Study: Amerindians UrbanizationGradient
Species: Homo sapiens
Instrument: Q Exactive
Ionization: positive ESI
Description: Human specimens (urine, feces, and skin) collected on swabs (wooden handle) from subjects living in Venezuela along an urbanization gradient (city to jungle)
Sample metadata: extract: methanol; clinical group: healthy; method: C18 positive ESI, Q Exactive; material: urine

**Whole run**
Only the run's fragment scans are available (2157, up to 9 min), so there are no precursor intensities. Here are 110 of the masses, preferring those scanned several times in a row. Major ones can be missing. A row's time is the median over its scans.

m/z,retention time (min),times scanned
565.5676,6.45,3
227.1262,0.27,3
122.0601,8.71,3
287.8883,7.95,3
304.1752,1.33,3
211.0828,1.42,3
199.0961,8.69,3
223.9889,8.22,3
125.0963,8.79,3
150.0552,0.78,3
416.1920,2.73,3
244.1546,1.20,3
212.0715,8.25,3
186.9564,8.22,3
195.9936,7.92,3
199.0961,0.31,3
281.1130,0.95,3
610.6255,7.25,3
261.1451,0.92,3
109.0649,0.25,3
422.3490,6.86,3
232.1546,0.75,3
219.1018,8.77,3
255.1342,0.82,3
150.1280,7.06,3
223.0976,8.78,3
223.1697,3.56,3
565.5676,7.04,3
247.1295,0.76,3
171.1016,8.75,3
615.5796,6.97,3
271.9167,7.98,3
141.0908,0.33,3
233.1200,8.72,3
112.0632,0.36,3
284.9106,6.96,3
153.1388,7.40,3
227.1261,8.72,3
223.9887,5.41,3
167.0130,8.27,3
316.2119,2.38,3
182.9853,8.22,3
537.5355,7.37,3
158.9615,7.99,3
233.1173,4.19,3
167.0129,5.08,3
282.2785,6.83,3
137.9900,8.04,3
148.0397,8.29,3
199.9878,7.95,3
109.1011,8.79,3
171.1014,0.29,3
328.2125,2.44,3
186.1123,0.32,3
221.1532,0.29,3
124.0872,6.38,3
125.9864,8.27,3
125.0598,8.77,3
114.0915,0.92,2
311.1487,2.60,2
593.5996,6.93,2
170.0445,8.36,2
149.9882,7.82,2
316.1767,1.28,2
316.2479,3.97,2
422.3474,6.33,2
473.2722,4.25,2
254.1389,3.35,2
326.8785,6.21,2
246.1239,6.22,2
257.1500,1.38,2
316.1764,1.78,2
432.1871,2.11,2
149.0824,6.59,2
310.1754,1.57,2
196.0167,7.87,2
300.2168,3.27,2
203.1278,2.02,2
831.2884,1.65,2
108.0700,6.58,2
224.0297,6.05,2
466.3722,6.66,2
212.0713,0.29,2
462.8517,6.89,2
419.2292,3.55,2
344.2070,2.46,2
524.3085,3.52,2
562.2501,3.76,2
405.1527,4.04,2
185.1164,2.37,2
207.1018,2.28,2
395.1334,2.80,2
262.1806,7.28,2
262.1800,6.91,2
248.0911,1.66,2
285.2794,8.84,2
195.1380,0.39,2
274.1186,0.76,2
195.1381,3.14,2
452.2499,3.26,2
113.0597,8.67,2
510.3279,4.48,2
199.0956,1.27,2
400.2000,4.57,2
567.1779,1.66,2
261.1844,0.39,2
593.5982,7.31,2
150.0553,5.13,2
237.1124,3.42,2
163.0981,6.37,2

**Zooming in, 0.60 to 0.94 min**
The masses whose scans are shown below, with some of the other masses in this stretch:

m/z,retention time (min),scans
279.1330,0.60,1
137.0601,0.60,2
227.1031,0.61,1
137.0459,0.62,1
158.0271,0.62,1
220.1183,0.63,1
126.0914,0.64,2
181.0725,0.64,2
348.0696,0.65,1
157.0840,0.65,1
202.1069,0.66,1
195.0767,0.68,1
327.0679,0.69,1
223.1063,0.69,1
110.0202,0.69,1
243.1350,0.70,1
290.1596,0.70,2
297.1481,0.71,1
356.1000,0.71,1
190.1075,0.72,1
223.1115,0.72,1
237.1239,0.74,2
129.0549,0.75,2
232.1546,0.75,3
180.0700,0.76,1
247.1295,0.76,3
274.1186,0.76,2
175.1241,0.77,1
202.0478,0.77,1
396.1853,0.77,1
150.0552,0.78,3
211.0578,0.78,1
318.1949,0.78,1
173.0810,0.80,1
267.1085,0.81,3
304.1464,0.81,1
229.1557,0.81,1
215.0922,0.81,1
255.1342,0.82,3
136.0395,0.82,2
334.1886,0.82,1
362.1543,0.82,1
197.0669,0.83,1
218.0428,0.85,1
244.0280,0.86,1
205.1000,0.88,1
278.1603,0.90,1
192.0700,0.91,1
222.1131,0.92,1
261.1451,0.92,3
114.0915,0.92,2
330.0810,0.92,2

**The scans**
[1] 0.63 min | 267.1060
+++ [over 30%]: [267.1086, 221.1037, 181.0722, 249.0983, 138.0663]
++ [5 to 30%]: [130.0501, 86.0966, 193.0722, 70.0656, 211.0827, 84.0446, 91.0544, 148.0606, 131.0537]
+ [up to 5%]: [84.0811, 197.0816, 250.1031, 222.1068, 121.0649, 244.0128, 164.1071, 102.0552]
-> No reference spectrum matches. No confident formula. Small ions: 138.0663 C6H8N3O+, 130.0501 C5H8NO3+, 91.0544 C7H7+, 86.0966 C5H12N+, 84.0811 C5H10N+, 84.0446 C4H6NO+, 70.0656 C4H8N+. Commonly read as 86.0966 (leucine or isoleucine immonium), 70.0656 (proline immonium), though other structures fit.

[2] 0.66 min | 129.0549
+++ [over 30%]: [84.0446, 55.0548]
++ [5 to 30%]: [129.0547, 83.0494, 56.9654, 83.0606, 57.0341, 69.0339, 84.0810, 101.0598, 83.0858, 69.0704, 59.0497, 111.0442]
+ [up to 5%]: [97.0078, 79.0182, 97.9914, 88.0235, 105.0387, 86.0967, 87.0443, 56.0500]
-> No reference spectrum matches. No confident formula. Mass differences fit CO to 101.0598, CH2O2 to 83.0494, C2H4O2 to 69.0339, C2H2O3 to 55.0548. Small ions: 84.0446 C4H6NO+, 83.0606 C4H7N2+, 83.0494 C5H7O+, 69.0704 C5H9+, 69.0339 C4H5O+, 59.0497 C3H7O+, 57.0341 C3H5O+, 55.0548 C4H7+. Commonly read as 84.0446 (glutamate or glutamine fragment), though other structures fit.

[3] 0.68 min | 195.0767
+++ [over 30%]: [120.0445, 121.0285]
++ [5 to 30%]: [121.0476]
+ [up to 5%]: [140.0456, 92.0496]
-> Likely 4-Aminohippuric acid, Nc1ccc(C(=O)NCC(=O)O)cc1 (C9H10N2O3, [M+H]+).
Peak formulas, by exact mass: 121.0285 C7H5O2+ (loss of C2H6N2O); 120.0445 C7H6NO+ (loss of C2H5NO2)
Structure candidates for C9H10N2O3 [M+H]+, most likely first: 0.74 4-Aminohippuric acid, Nc1ccc(C(=O)NCC(=O)O)cc1; 0.26 something else

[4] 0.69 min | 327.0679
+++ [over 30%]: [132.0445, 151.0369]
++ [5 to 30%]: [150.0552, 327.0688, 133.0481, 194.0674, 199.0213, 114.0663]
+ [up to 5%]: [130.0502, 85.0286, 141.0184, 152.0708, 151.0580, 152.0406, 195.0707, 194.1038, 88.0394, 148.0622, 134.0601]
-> Ion formula C12H16NaO9+; adduct and structure open. A better scan would help confirm this. Some main peaks are unassigned, so the spectrum may be mixed.

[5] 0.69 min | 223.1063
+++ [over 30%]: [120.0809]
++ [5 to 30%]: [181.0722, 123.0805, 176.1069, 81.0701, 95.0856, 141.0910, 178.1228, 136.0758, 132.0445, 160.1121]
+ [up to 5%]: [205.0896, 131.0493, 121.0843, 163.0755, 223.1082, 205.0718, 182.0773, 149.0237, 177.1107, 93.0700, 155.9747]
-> Likely formula C11H14N2O3 ([M+H]+, ion C11H15N2O3+). A better scan would help confirm this.
Peak formulas, by exact mass: 223.1082 precursor; 141.0910 C8H13O2+ (loss of C3H2N2O); 136.0758 C8H10NO+ (loss of C3H5NO2); 132.0445 C8H6NO+ (loss of C3H9NO2); 131.0493 C9H7O+ (loss of C2H8N2O2); 123.0805 C8H11O+; 120.0809 C8H10N+; 95.0856 C7H11+; 81.0701 C6H9+

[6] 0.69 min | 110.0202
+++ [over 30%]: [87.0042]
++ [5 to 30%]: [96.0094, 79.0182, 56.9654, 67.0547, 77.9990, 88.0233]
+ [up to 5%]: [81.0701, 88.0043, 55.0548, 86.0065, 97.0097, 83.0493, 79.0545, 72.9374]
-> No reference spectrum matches. No confident formula.

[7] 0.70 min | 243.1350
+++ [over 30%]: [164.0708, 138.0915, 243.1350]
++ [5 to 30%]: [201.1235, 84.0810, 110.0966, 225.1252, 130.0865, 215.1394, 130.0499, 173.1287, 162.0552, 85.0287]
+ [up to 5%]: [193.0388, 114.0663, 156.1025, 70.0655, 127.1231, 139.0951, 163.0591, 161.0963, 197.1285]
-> Likely formula C11H18N2O4 ([M+H]+, ion C11H19N2O4+).
Peak formulas, by exact mass: 243.1350 precursor; 215.1394 C10H19N2O3+ (loss of CO); 201.1235 C9H17N2O3+ (loss of C2H2O); 173.1287 C8H17N2O2+ (loss of C3H2O2); 164.0708 C9H10NO2+; 162.0552 C9H8NO2+; 138.0915 C8H12NO+; 130.0865 C6H12NO2+; 130.0499 C5H8NO3+; 110.0966 C7H12N+; 85.0287 C4H5O2+; 84.0810 C5H10N+

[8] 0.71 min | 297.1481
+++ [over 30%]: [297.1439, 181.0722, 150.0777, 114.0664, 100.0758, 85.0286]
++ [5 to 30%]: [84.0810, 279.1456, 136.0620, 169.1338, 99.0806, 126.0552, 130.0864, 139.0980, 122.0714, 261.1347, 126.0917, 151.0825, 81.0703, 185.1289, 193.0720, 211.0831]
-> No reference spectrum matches. No confident formula. Small ions: 139.0980 C6H11N4+, 126.0917 C7H12NO+, 122.0714 C6H8N3+, 85.0286 C4H5O2+, 84.0810 C5H10N+, 81.0703 C6H9+. Commonly read as 84.0810 (lysine or pipecolate immonium), though other structures fit.

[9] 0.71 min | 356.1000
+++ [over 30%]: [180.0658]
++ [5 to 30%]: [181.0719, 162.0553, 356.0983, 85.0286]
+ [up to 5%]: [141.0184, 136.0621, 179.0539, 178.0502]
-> Likely formula C15H17NO9 ([M+H]+, ion C15H18NO9+). Likely class: Organooxygen compounds.
Peak formulas, by exact mass: 356.0983 precursor; 180.0658 C9H10NO3+; 162.0553 C9H8NO2+; 85.0286 C4H5O2+

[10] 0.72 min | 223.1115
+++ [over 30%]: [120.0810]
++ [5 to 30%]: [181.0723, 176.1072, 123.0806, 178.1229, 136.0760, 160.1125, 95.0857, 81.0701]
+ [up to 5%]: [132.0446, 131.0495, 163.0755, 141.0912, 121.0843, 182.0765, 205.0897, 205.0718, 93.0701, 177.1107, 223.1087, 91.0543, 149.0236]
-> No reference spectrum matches. No confident formula. Small ions: 160.1125 C11H14N+, 95.0857 C7H11+, 81.0701 C6H9+.

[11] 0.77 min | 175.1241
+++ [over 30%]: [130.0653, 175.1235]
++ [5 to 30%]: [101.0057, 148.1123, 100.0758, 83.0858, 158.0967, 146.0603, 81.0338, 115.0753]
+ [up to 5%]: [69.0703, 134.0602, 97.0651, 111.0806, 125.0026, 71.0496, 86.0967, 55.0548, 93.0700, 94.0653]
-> Likely formula C11H14N2 ([M+H]+, ion C11H15N2+). A better scan would help confirm this.
Peak formulas, by exact mass: 175.1235 precursor; 158.0967 C11H12N+ (loss of NH3); 148.1123 C10H14N+ (loss of HCN); 130.0653 C9H8N+ (loss of C2H7N); 83.0858 C6H11+ (loss of C5H4N2); 69.0703 C5H9+
Structure candidates for C11H14N2 [M+H]+, most likely first: 0.14 CC(N)Cc1c[nH]c2ccccc12; 0.05 2,3,6,7,8,9-hexahydro-1H-pyrrolo[3,4-f]quinoline, c1cc2c(c3c1CNC3)CCCN2; 0.81 something else

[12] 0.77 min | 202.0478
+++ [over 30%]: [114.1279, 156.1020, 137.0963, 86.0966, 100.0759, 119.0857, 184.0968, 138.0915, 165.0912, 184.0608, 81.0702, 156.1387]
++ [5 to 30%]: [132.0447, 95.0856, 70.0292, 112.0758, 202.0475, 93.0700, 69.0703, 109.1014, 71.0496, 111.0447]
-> Ion formula probably C9H9NNaO3+. This ion alone may not settle the call. Some main peaks are unassigned, so the spectrum may be mixed.

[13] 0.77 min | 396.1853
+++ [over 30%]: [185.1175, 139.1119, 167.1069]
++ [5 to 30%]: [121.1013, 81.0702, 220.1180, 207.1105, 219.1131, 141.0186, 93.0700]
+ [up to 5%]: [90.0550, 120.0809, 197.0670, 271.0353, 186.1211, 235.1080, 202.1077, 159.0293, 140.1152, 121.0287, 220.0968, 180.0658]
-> Likely formula C16H26O10 ([M+NH4]+, ion C16H30NO10+).
Peak formulas, by exact mass: 220.1180 C9H18NO5+; 197.0670 C6H13O7+; 185.1175 C10H17O3+; 167.1069 C10H15O2+; 141.0186 C6H5O4+; 139.1119 C9H15O+; 121.1013 C9H13+; 93.0700 C7H9+; 81.0702 C6H9+

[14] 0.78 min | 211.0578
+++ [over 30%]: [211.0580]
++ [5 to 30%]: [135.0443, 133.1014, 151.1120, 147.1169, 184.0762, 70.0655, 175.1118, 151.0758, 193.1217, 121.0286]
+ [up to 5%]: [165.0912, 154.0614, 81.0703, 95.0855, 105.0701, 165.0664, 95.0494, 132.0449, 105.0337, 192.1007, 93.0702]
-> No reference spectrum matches. No confident formula. Small ions: 95.0494 C6H7O+, 81.0703 C6H9+.

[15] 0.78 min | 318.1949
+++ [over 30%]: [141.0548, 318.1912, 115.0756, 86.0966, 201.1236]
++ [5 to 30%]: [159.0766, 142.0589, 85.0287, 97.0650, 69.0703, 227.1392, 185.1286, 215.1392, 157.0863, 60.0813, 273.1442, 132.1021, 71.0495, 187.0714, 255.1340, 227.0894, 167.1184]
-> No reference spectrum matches. No confident formula. Small ions: 167.1184 C9H15N2O+, 86.0966 C5H12N+, 85.0287 C4H5O2+, 71.0495 C4H7O+, 69.0703 C5H9+, 60.0813 C3H10N+. Commonly read as 86.0966 (leucine or isoleucine immonium), 85.0287 (the acylcarnitine marker), though other structures fit.

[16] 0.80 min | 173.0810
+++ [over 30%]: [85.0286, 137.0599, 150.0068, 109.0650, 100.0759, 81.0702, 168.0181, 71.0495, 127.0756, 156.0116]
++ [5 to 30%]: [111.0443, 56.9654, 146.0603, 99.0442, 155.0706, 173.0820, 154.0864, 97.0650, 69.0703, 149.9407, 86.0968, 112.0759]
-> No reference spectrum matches. No confident formula. Mass differences fit H2O to 155.0706, 2 H2O to 137.0599, CH2O2 to 127.0756, CH2O2 + H2O to 109.0650. Small ions: 155.0706 C8H11O3+, 127.0756 C7H11O2+, 109.0650 C7H9O+, 85.0286 C4H5O2+, 81.0702 C6H9+, 71.0495 C4H7O+, 69.0703 C5H9+.

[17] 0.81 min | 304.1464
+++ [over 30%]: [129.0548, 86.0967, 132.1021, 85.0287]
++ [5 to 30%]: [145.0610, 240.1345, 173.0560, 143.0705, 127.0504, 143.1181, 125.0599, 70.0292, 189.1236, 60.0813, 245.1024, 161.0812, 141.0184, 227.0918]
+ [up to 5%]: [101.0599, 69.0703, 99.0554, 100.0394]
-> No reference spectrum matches. No confident formula. Small ions: 86.0967 C5H12N+, 85.0287 C4H5O2+, 70.0292 C3H4NO+, 60.0813 C3H10N+. Commonly read as 86.0967 (leucine or isoleucine immonium), 85.0287 (the acylcarnitine marker), though other structures fit.

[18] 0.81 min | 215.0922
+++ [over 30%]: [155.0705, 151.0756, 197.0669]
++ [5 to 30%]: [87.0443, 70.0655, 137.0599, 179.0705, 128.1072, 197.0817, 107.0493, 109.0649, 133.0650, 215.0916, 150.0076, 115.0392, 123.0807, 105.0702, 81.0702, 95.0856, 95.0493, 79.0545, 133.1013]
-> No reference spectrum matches. No confident formula. Mass differences fit H2O to 197.0817, 2 H2O to 179.0705, C2H4O2 to 155.0705, CH2O2 + H2O to 151.0756. Small ions: 115.0392 C5H7O3+, 105.0702 C8H9+, 95.0856 C7H11+, 87.0443 C4H7O2+, 81.0702 C6H9+, 79.0545 C6H7+, 70.0655 C4H8N+. Commonly read as 70.0655 (proline immonium), though other structures fit.

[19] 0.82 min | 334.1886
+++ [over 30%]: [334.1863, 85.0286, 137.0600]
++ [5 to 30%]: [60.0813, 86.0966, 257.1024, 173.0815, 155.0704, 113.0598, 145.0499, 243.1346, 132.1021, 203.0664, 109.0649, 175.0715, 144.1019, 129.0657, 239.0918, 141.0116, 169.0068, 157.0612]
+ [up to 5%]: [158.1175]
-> Likely formula C15H27NO7 ([M+H]+, ion C15H28NO7+).
Peak formulas, by exact mass: 334.1863 precursor; 257.1024 C12H17O6+; 239.0918 C12H15O5+; 173.0815 C8H13O4+; 158.1175 C8H16NO2+; 155.0704 C8H11O3+; 145.0499 C6H9O4+; 144.1019 C7H14NO2+; 137.0600 C8H9O2+; 132.1021 C6H14NO2+; 113.0598 C6H9O2+; 109.0649 C7H9O+; 86.0966 C5H12N+; 85.0286 C4H5O2+; 60.0813 C3H10N+

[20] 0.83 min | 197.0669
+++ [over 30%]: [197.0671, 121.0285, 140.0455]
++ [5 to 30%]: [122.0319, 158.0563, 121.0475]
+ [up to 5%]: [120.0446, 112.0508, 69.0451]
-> Ion formula C7H9N4O3+; adduct and structure open.

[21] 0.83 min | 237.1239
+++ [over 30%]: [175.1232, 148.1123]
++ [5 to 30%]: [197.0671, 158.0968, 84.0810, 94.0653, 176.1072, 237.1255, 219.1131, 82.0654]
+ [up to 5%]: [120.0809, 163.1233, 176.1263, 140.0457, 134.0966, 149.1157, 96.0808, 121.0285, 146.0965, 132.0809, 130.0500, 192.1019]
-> Ion formula C12H17N2O3+; adduct and structure open.
Peak formulas, by exact mass: 237.1255 precursor; 219.1131 C12H15N2O2+ (loss of H2O); 176.1072 C11H14NO+ (loss of CH3NO2); 175.1232 C11H15N2+ (loss of CH2O3); 163.1233 C10H15N2+ (loss of C2H2O3); 158.0968 C11H12N+ (loss of CH5NO3); 148.1123 C10H14N+ (loss of C2H3NO3); 120.0809 C8H10N+; 94.0653 C6H8N+; 84.0810 C5H10N+; 82.0654 C5H8N+
Structure candidates for C12H18N2O4 [M+H-H2O]+, most likely first: 0.25 pyrraline, NC(CCCCn1c(C=O)ccc1CO)C(=O)O; 0.75 something else

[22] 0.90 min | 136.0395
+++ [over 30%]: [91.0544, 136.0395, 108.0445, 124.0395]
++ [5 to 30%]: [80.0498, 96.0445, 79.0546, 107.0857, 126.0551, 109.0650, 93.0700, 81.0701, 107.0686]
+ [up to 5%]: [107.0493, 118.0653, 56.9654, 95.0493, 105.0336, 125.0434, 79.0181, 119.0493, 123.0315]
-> Ion formula C7H6NO2+; adduct and structure open.
Peak formulas, by exact mass: 136.0395 precursor; 108.0445 C6H6NO+ (loss of CO); 80.0498 C5H6N+ (loss of C2O2)

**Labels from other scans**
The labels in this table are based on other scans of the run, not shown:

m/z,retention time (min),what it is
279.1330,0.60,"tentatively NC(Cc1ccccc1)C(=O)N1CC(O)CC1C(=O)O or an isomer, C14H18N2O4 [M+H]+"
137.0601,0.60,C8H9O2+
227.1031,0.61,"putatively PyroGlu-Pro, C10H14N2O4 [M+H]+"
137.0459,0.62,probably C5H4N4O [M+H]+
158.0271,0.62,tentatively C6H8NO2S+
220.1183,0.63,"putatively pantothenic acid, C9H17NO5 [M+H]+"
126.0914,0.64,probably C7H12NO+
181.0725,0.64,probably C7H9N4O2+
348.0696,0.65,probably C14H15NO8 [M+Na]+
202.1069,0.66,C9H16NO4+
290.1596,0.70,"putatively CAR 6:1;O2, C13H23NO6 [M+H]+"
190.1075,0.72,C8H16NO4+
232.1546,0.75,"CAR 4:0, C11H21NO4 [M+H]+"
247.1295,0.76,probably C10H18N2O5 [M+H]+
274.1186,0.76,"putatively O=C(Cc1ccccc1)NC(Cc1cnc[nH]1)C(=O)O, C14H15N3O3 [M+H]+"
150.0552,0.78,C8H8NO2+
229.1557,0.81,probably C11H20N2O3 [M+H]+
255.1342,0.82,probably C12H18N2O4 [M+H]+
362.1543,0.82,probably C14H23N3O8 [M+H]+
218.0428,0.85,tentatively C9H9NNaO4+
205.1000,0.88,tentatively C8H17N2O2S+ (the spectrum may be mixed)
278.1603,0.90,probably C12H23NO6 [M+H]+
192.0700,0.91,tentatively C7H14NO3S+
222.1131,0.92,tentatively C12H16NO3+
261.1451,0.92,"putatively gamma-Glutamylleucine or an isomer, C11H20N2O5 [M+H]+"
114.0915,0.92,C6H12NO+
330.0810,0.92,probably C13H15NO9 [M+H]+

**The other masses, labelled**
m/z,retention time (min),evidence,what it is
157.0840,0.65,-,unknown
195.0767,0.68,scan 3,"likely 4-Aminohippuric acid, C9H10N2O3 [M+H]+"
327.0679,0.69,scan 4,probably C12H16NaO9+ (the spectrum may be mixed)
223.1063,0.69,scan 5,probably C11H14N2O3 [M+H]+
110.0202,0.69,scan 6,unknown
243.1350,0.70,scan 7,probably C11H18N2O4 [M+H]+
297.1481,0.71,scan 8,unknown
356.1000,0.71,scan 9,probably C15H17NO9 [M+H]+
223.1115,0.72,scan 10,unknown
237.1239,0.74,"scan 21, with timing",probably [M+H-H2O]+ of the molecule that gives 255.1342 (C12H18N2O4)
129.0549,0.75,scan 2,unknown
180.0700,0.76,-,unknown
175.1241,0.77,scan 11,probably C11H14N2 [M+H]+
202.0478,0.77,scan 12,tentatively C9H9NNaO3+ (the spectrum may be mixed)
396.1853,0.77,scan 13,probably C16H26O10 [M+NH4]+
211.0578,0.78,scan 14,unknown
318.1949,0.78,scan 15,unknown
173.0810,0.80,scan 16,unknown
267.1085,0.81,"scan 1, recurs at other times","unknown (perhaps background, or a peak's tail)"
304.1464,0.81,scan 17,unknown
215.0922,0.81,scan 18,unknown
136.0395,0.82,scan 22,C7H6NO2+
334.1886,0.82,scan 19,probably C15H27NO7 [M+H]+
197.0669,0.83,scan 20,probably C7H9N4O3+
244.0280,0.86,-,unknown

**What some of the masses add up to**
- At 0.82 min, 2 masses probably come from one molecule, C12H18N2O4: 255.1342 [M+H]+ and 237.1239 [M+H-H2O]+.